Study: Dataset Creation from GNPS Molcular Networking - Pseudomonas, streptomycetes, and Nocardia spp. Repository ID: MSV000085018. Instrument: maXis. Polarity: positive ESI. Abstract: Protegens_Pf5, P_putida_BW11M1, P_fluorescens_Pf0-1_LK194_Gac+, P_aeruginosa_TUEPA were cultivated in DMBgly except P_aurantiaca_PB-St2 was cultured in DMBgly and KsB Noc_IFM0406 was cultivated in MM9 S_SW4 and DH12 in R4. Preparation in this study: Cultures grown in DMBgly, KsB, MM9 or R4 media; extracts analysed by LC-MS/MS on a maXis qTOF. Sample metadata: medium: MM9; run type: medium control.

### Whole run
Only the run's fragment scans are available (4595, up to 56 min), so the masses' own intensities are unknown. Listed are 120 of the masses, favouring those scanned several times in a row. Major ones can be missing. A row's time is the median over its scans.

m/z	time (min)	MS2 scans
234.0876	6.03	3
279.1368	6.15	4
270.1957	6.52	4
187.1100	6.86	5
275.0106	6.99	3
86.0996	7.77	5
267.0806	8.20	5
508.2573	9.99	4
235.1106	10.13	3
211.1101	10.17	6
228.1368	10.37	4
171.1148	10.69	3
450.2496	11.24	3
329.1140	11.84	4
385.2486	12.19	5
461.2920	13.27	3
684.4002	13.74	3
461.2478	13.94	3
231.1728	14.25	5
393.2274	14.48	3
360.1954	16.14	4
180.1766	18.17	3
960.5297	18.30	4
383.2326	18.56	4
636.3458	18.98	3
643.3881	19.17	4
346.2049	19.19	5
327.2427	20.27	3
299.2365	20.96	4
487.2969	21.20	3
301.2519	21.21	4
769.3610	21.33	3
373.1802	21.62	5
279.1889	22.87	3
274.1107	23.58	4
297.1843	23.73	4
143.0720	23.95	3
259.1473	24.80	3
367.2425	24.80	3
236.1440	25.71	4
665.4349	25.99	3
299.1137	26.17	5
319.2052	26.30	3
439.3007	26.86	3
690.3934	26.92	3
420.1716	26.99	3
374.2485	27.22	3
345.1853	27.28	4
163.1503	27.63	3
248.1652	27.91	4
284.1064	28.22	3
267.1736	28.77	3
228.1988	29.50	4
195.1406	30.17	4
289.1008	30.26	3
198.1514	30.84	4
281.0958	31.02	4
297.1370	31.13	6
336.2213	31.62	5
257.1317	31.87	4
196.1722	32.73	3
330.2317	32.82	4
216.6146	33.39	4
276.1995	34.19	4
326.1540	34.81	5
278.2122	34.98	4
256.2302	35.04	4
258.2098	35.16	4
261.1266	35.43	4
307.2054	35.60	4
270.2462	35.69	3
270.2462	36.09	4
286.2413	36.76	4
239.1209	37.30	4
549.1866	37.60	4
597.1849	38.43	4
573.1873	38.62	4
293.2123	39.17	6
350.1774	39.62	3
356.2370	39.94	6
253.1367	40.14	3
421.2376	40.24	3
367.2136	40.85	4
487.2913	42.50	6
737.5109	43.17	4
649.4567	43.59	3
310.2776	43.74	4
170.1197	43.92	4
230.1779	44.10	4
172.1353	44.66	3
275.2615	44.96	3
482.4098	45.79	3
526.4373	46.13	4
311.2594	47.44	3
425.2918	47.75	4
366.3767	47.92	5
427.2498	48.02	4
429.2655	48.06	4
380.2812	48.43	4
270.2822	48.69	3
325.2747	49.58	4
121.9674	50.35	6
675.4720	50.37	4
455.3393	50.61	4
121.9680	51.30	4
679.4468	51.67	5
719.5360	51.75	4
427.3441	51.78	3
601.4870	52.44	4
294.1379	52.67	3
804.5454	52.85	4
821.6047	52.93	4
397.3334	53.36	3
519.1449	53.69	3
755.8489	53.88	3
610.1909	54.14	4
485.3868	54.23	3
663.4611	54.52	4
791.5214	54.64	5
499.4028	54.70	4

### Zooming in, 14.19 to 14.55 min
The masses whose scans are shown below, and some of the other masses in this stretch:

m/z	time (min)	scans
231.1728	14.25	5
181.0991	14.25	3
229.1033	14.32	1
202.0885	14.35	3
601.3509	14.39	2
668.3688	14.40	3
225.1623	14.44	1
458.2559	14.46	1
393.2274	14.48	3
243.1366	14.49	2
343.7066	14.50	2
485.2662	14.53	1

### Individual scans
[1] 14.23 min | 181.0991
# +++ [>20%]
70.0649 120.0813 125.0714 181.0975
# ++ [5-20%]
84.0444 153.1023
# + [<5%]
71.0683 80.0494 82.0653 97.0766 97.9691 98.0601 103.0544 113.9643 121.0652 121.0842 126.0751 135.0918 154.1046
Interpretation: Ion formula C9H13N2O2+; adduct and structure open. May be an in-source fragment. (p = 1.00).
Annotated peaks: 181.0975 = C9H13N2O2+ (precursor); 153.1023 = C8H13N2O+ (loss of CO); 125.0714 = C6H9N2O+ (loss of C3H4O); 120.0813 = C8H10N+ (loss of CH3NO2); 103.0544 = C8H7+ (loss of CH6N2O2); 84.0444 = C4H6NO+ (loss of C5H7NO); 70.0649 = C4H8N+

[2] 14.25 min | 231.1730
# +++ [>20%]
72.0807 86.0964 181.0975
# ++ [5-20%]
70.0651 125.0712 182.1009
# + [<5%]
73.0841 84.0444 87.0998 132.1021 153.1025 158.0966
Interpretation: Tentatively ValylIsoleucine, CCC(C)C(NC(=O)C(N)C(C)C)C(=O)O or a related isomer (C11H22N2O3, [M+H]+). (p = 0.58).
Annotated peaks: 153.1025 = C8H13N2O+; 125.0712 = C6H9N2O+; 86.0964 = C5H12N+; 72.0807 = C4H10N+; 70.0651 = C4H8N+

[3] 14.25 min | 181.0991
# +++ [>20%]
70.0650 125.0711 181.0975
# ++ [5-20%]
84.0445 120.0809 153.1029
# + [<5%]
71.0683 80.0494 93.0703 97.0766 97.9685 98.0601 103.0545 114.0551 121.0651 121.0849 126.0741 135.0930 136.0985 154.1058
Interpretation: Ion formula C9H13N2O2+; adduct and structure open. May be an in-source fragment. (p = 1.00).
Annotated peaks: 181.0975 = C9H13N2O2+ (precursor); 153.1029 = C8H13N2O+ (loss of CO); 125.0711 = C6H9N2O+ (loss of C3H4O); 120.0809 = C8H10N+ (loss of CH3NO2); 97.0766 = C5H9N2+ (loss of C4H4O2); 84.0445 = C4H6NO+ (loss of C5H7NO); 70.0650 = C4H8N+

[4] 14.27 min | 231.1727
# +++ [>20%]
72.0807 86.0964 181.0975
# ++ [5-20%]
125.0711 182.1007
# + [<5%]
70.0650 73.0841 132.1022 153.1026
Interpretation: Tentatively ValylIsoleucine, CCC(C)C(NC(=O)C(N)C(C)C)C(=O)O or a related isomer (C11H22N2O3, [M+H]+). (p = 0.58).
Annotated peaks: 153.1026 = C8H13N2O+; 125.0711 = C6H9N2O+; 86.0964 = C5H12N+; 72.0807 = C4H10N+; 70.0650 = C4H8N+

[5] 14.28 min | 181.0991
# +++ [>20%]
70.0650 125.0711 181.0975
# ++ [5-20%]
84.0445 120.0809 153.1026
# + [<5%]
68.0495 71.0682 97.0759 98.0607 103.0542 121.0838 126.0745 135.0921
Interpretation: Ion formula C9H13N2O2+; adduct and structure open. May be an in-source fragment. (p = 1.00).
Annotated peaks: 181.0975 = C9H13N2O2+ (precursor); 153.1026 = C8H13N2O+ (loss of CO); 135.0921 = C8H11N2+ (loss of CH2O2); 125.0711 = C6H9N2O+ (loss of C3H4O); 120.0809 = C8H10N+ (loss of CH3NO2); 98.0607 = C5H8NO+ (loss of C4H5NO); 84.0445 = C4H6NO+ (loss of C5H7NO); 70.0650 = C4H8N+

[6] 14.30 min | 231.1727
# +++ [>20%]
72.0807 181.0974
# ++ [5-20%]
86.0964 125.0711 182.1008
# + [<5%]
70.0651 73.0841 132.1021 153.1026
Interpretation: Tentatively ValylIsoleucine, CCC(C)C(NC(=O)C(N)C(C)C)C(=O)O or a related isomer (C11H22N2O3, [M+H]+). (p = 0.58).
Annotated peaks: 153.1026 = C8H13N2O+; 125.0711 = C6H9N2O+; 86.0964 = C5H12N+; 72.0807 = C4H10N+; 70.0651 = C4H8N+

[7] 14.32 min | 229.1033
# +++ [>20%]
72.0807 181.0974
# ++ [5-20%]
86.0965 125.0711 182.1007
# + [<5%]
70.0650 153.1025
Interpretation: Ion C10H17N2O2S+, likely [M+H]+ of C10H16N2O2S; structure open. (p = 0.94).
Candidates for C10H16N2O2S [M+H]+, with the chance of each: 34% cyclo(methionylpropyl), CSCCC1NC(=O)C2CCCN2C1=O; 66% something else
Annotated peaks: 181.0974 = C9H13N2O2+ (loss of CH4S); 153.1025 = C8H13N2O+ (loss of C2H4OS); 125.0711 = C6H9N2O+; 86.0965 = C5H12N+; 72.0807 = C4H10N+

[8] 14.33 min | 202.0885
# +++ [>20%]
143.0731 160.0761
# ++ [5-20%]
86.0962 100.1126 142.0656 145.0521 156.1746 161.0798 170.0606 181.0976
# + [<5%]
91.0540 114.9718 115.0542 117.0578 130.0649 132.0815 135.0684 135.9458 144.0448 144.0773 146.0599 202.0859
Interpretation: Ion formula C12H12NO2+; adduct and structure open. (p = 1.00).
Annotated peaks: 202.0859 = C12H12NO2+ (precursor); 170.0606 = C11H8NO+ (loss of CH4O); 160.0761 = C10H10NO+ (loss of C2H2O); 146.0599 = C9H8NO+ (loss of C3H4O); 145.0521 = C9H7NO+•; 144.0448 = C9H6NO+ (loss of C3H6O); 143.0731 = C10H9N+•; 142.0656 = C10H8N+ (loss of C2H4O2)

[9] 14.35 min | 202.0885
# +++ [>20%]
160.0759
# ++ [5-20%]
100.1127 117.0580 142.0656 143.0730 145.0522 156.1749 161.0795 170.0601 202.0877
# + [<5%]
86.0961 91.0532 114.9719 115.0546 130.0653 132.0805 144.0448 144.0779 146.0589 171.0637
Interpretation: Ion formula C12H12NO2+; adduct and structure open. (p = 1.00).
Annotated peaks: 202.0877 = C12H12NO2+ (precursor); 170.0601 = C11H8NO+ (loss of CH4O); 160.0759 = C10H10NO+ (loss of C2H2O); 145.0522 = C9H7NO+•; 144.0448 = C9H6NO+ (loss of C3H6O); 143.0730 = C10H9N+•; 142.0656 = C10H8N+ (loss of C2H4O2); 115.0546 = C9H7+ (loss of C3H5NO2)

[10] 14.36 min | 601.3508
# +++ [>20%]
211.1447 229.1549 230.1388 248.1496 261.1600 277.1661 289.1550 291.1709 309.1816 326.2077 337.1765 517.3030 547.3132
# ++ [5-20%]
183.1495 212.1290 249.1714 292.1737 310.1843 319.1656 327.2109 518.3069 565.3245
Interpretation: Ion C28H49N4O10+, likely [M+H]+ of C28H48N4O10; structure open. (p = 0.71).
Annotated peaks: 565.3245 = C28H45N4O8+ (loss of 2 H2O); 547.3132 = C28H43N4O7+ (loss of 3 H2O); 337.1765 = C17H25N2O5+; 326.2077 = C16H28N3O4+; 319.1656 = C17H23N2O4+; 309.1816 = C16H25N2O4+; 291.1709 = C16H23N2O3+; 289.1550 = C16H21N2O3+; 277.1661 = C14H21N4O2+; 261.1600 = C15H21N2O2+; 249.1714 = C13H21N4O+; 248.1496 = C11H22NO5+; 230.1388 = C11H20NO4+; 229.1549 = C11H21N2O3+; 212.1290 = C11H18NO3+; 211.1447 = C11H19N2O2+; 183.1495 = C10H19N2O+

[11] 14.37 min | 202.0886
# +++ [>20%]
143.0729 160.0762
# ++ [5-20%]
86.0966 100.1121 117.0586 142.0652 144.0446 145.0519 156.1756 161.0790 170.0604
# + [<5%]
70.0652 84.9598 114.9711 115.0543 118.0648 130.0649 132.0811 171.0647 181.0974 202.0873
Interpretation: Ion formula C12H12NO2+; adduct and structure open. (p = 1.00). Class: Indoles and derivatives.
Annotated peaks: 202.0873 = C12H12NO2+ (precursor); 170.0604 = C11H8NO+ (loss of CH4O); 160.0762 = C10H10NO+ (loss of C2H2O); 145.0519 = C9H7NO+•; 144.0446 = C9H6NO+ (loss of C3H6O); 143.0729 = C10H9N+•; 142.0652 = C10H8N+ (loss of C2H4O2); 130.0649 = C9H8N+ (loss of C3H4O2)

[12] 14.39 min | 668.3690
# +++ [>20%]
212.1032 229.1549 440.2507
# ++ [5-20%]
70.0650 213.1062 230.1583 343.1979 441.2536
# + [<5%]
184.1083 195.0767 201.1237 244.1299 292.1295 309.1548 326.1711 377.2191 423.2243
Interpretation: Ion C30H50N7O10+, likely [M+H]+ of C30H49N7O10; structure open. (p = 1.00).
Annotated peaks: 326.1711 = C15H24N3O5+; 229.1549 = C11H21N2O3+; 212.1032 = C9H14N3O3+; 201.1237 = C9H17N2O3+; 70.0650 = C4H8N+

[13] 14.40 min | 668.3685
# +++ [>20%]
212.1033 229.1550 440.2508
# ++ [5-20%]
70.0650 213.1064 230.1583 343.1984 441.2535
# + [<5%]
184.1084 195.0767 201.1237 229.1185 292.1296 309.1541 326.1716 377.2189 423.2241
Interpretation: Ion C30H50N7O10+, likely [M+H]+ of C30H49N7O10; structure open. (p = 1.00).
Annotated peaks: 343.1984 = C15H27N4O5+; 229.1550 = C11H21N2O3+; 212.1033 = C9H14N3O3+; 201.1237 = C9H17N2O3+; 184.1084 = C8H14N3O2+; 70.0650 = C4H8N+

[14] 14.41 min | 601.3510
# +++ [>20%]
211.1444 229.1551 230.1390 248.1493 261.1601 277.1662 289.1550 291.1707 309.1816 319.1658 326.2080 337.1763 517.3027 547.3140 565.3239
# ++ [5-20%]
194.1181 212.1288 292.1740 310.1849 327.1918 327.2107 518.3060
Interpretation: Ion C28H49N4O10+, likely [M+H]+ of C28H48N4O10; structure open. (p = 0.71).
Annotated peaks: 565.3239 = C28H45N4O8+ (loss of 2 H2O); 547.3140 = C28H43N4O7+ (loss of 3 H2O); 337.1763 = C17H25N2O5+; 327.1918 = C16H27N2O5+; 326.2080 = C16H28N3O4+; 319.1658 = C17H23N2O4+; 309.1816 = C16H25N2O4+; 291.1707 = C16H23N2O3+; 289.1550 = C16H21N2O3+; 277.1662 = C14H21N4O2+; 261.1601 = C15H21N2O2+; 248.1493 = C11H22NO5+; 230.1390 = C11H20NO4+; 229.1551 = C11H21N2O3+; 212.1288 = C11H18NO3+; 211.1444 = C11H19N2O2+; 194.1181 = C11H16NO2+

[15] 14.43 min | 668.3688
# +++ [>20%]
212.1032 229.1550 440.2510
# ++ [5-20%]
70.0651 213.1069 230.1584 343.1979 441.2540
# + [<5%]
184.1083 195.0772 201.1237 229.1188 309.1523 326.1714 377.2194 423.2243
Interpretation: Ion C30H50N7O10+, likely [M+H]+ of C30H49N7O10; structure open. (p = 1.00).
Annotated peaks: 229.1550 = C11H21N2O3+; 212.1032 = C9H14N3O3+; 201.1237 = C9H17N2O3+; 184.1083 = C8H14N3O2+; 70.0651 = C4H8N+

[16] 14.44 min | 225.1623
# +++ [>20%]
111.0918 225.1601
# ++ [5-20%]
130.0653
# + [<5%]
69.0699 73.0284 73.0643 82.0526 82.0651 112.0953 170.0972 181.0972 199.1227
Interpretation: Ion formula C12H21N2O2+; adduct and structure open. (p = 0.99).
Annotated peaks: 225.1601 = C12H21N2O2+ (precursor); 130.0653 = C9H8N+; 111.0918 = C6H11N2+; 73.0284 = C3H5O2+; 69.0699 = C5H9+

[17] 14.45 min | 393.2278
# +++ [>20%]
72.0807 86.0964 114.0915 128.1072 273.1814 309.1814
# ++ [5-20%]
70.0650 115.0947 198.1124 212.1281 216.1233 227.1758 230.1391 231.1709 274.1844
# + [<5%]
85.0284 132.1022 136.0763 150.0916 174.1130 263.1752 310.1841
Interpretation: Ion C17H33N2O8+, likely [M+H]+ of C17H32N2O8; structure open. (p = 0.83). Class: Carboxylic acids and derivatives.
Annotated peaks: 309.1814 = C16H25N2O4+; 273.1814 = C13H25N2O4+; 263.1752 = C15H23N2O2+; 231.1709 = C11H23N2O3+; 230.1391 = C11H20NO4+; 227.1758 = C12H23N2O2+; 216.1233 = C10H18NO4+; 212.1281 = C11H18NO3+; 198.1124 = C10H16NO3+; 150.0916 = C9H12NO+; 132.1022 = C6H14NO2+; 128.1072 = C7H14NO+; 114.0915 = C6H12NO+; 86.0964 = C5H12N+; 85.0284 = C4H5O2+; 72.0807 = C4H10N+; 70.0650 = C4H8N+

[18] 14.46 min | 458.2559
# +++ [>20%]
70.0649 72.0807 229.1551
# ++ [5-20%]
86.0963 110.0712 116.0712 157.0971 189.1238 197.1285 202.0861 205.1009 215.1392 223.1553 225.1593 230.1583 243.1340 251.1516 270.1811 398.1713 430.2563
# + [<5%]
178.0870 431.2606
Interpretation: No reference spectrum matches. No confident formula. Neutral losses: CO to 430.2563. Fragments with one fitting formula: 157.0971 C7H13N2O2+, 116.0712 C5H10NO2+, 110.0712 C5H8N3+, 86.0963 C5H12N+, 72.0807 C4H10N+, 70.0649 C4H8N+.

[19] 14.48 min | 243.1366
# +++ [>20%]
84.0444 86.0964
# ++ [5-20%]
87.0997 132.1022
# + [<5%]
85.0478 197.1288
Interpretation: Ion formula C11H19N2O4+; adduct and structure open. (p = 1.00). Class: Carboxylic acids and derivatives. May be an in-source fragment.
Annotated peaks: 197.1288 = C10H17N2O2+ (loss of CH2O2); 132.1022 = C6H14NO2+; 86.0964 = C5H12N+; 84.0444 = C4H6NO+

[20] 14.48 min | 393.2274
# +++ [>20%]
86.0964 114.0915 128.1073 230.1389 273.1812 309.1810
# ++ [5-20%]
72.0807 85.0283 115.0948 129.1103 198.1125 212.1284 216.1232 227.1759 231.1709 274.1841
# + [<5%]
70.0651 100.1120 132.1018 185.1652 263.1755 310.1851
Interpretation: Ion C17H33N2O8+, likely [M+H]+ of C17H32N2O8; structure open. (p = 0.85).
Annotated peaks: 309.1810 = C16H25N2O4+; 273.1812 = C13H25N2O4+; 263.1755 = C15H23N2O2+; 231.1709 = C11H23N2O3+; 230.1389 = C11H20NO4+; 227.1759 = C12H23N2O2+; 216.1232 = C10H18NO4+; 212.1284 = C11H18NO3+; 198.1125 = C10H16NO3+; 132.1018 = C6H14NO2+; 128.1073 = C7H14NO+; 114.0915 = C6H12NO+; 100.1120 = C6H14N+; 86.0964 = C5H12N+; 85.0283 = C4H5O2+; 72.0807 = C4H10N+

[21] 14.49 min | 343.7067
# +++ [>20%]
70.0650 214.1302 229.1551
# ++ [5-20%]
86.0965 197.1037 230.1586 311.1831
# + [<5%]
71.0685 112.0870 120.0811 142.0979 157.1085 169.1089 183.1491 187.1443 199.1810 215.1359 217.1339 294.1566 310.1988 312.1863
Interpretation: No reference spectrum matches. No confident formula. Fragments with one fitting formula: 86.0965 C5H12N+, 70.0650 C4H8N+.

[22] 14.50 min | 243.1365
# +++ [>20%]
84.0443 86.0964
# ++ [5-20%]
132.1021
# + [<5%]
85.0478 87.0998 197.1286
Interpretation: Ion formula C11H19N2O4+; adduct and structure open. (p = 1.00). Class: Carboxylic acids and derivatives.
Annotated peaks: 197.1286 = C10H17N2O2+ (loss of CH2O2); 132.1021 = C6H14NO2+; 86.0964 = C5H12N+; 84.0443 = C4H6NO+

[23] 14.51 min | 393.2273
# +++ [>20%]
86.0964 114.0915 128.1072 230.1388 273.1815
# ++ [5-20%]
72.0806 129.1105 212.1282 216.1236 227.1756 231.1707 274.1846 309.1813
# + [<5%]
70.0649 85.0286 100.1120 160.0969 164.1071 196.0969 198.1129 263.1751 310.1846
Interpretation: Ion C17H33N2O8+, likely [M+H]+ of C17H32N2O8; structure open. (p = 0.86).
Annotated peaks: 309.1813 = C16H25N2O4+; 273.1815 = C13H25N2O4+; 231.1707 = C11H23N2O3+; 230.1388 = C11H20NO4+; 227.1756 = C12H23N2O2+; 216.1236 = C10H18NO4+; 212.1282 = C11H18NO3+; 128.1072 = C7H14NO+; 114.0915 = C6H12NO+; 86.0964 = C5H12N+; 85.0286 = C4H5O2+; 72.0806 = C4H10N+

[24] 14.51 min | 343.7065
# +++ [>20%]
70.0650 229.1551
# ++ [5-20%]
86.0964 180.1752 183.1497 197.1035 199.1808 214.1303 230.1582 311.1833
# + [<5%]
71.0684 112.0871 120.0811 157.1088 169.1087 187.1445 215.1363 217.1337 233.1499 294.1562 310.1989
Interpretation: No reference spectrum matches. No confident formula. Fragments with one fitting formula: 86.0964 C5H12N+, 70.0650 C4H8N+.

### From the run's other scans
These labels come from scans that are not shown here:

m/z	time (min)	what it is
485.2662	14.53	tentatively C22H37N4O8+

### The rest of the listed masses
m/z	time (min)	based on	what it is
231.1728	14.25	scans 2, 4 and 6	tentatively ValylIsoleucine or an isomer, C11H22N2O3 [M+H]+
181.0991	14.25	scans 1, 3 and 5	C9H13N2O2+
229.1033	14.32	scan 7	probably C10H16N2O2S [M+H]+
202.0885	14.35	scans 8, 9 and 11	C12H12NO2+
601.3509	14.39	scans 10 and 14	probably C28H48N4O10 [M+H]+
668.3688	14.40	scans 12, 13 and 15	probably C30H49N7O10 [M+H]+
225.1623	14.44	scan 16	C12H21N2O2+
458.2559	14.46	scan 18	not assigned
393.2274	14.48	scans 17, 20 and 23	probably C17H32N2O8 [M+H]+
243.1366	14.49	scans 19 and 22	C11H19N2O4+
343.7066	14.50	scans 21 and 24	not assigned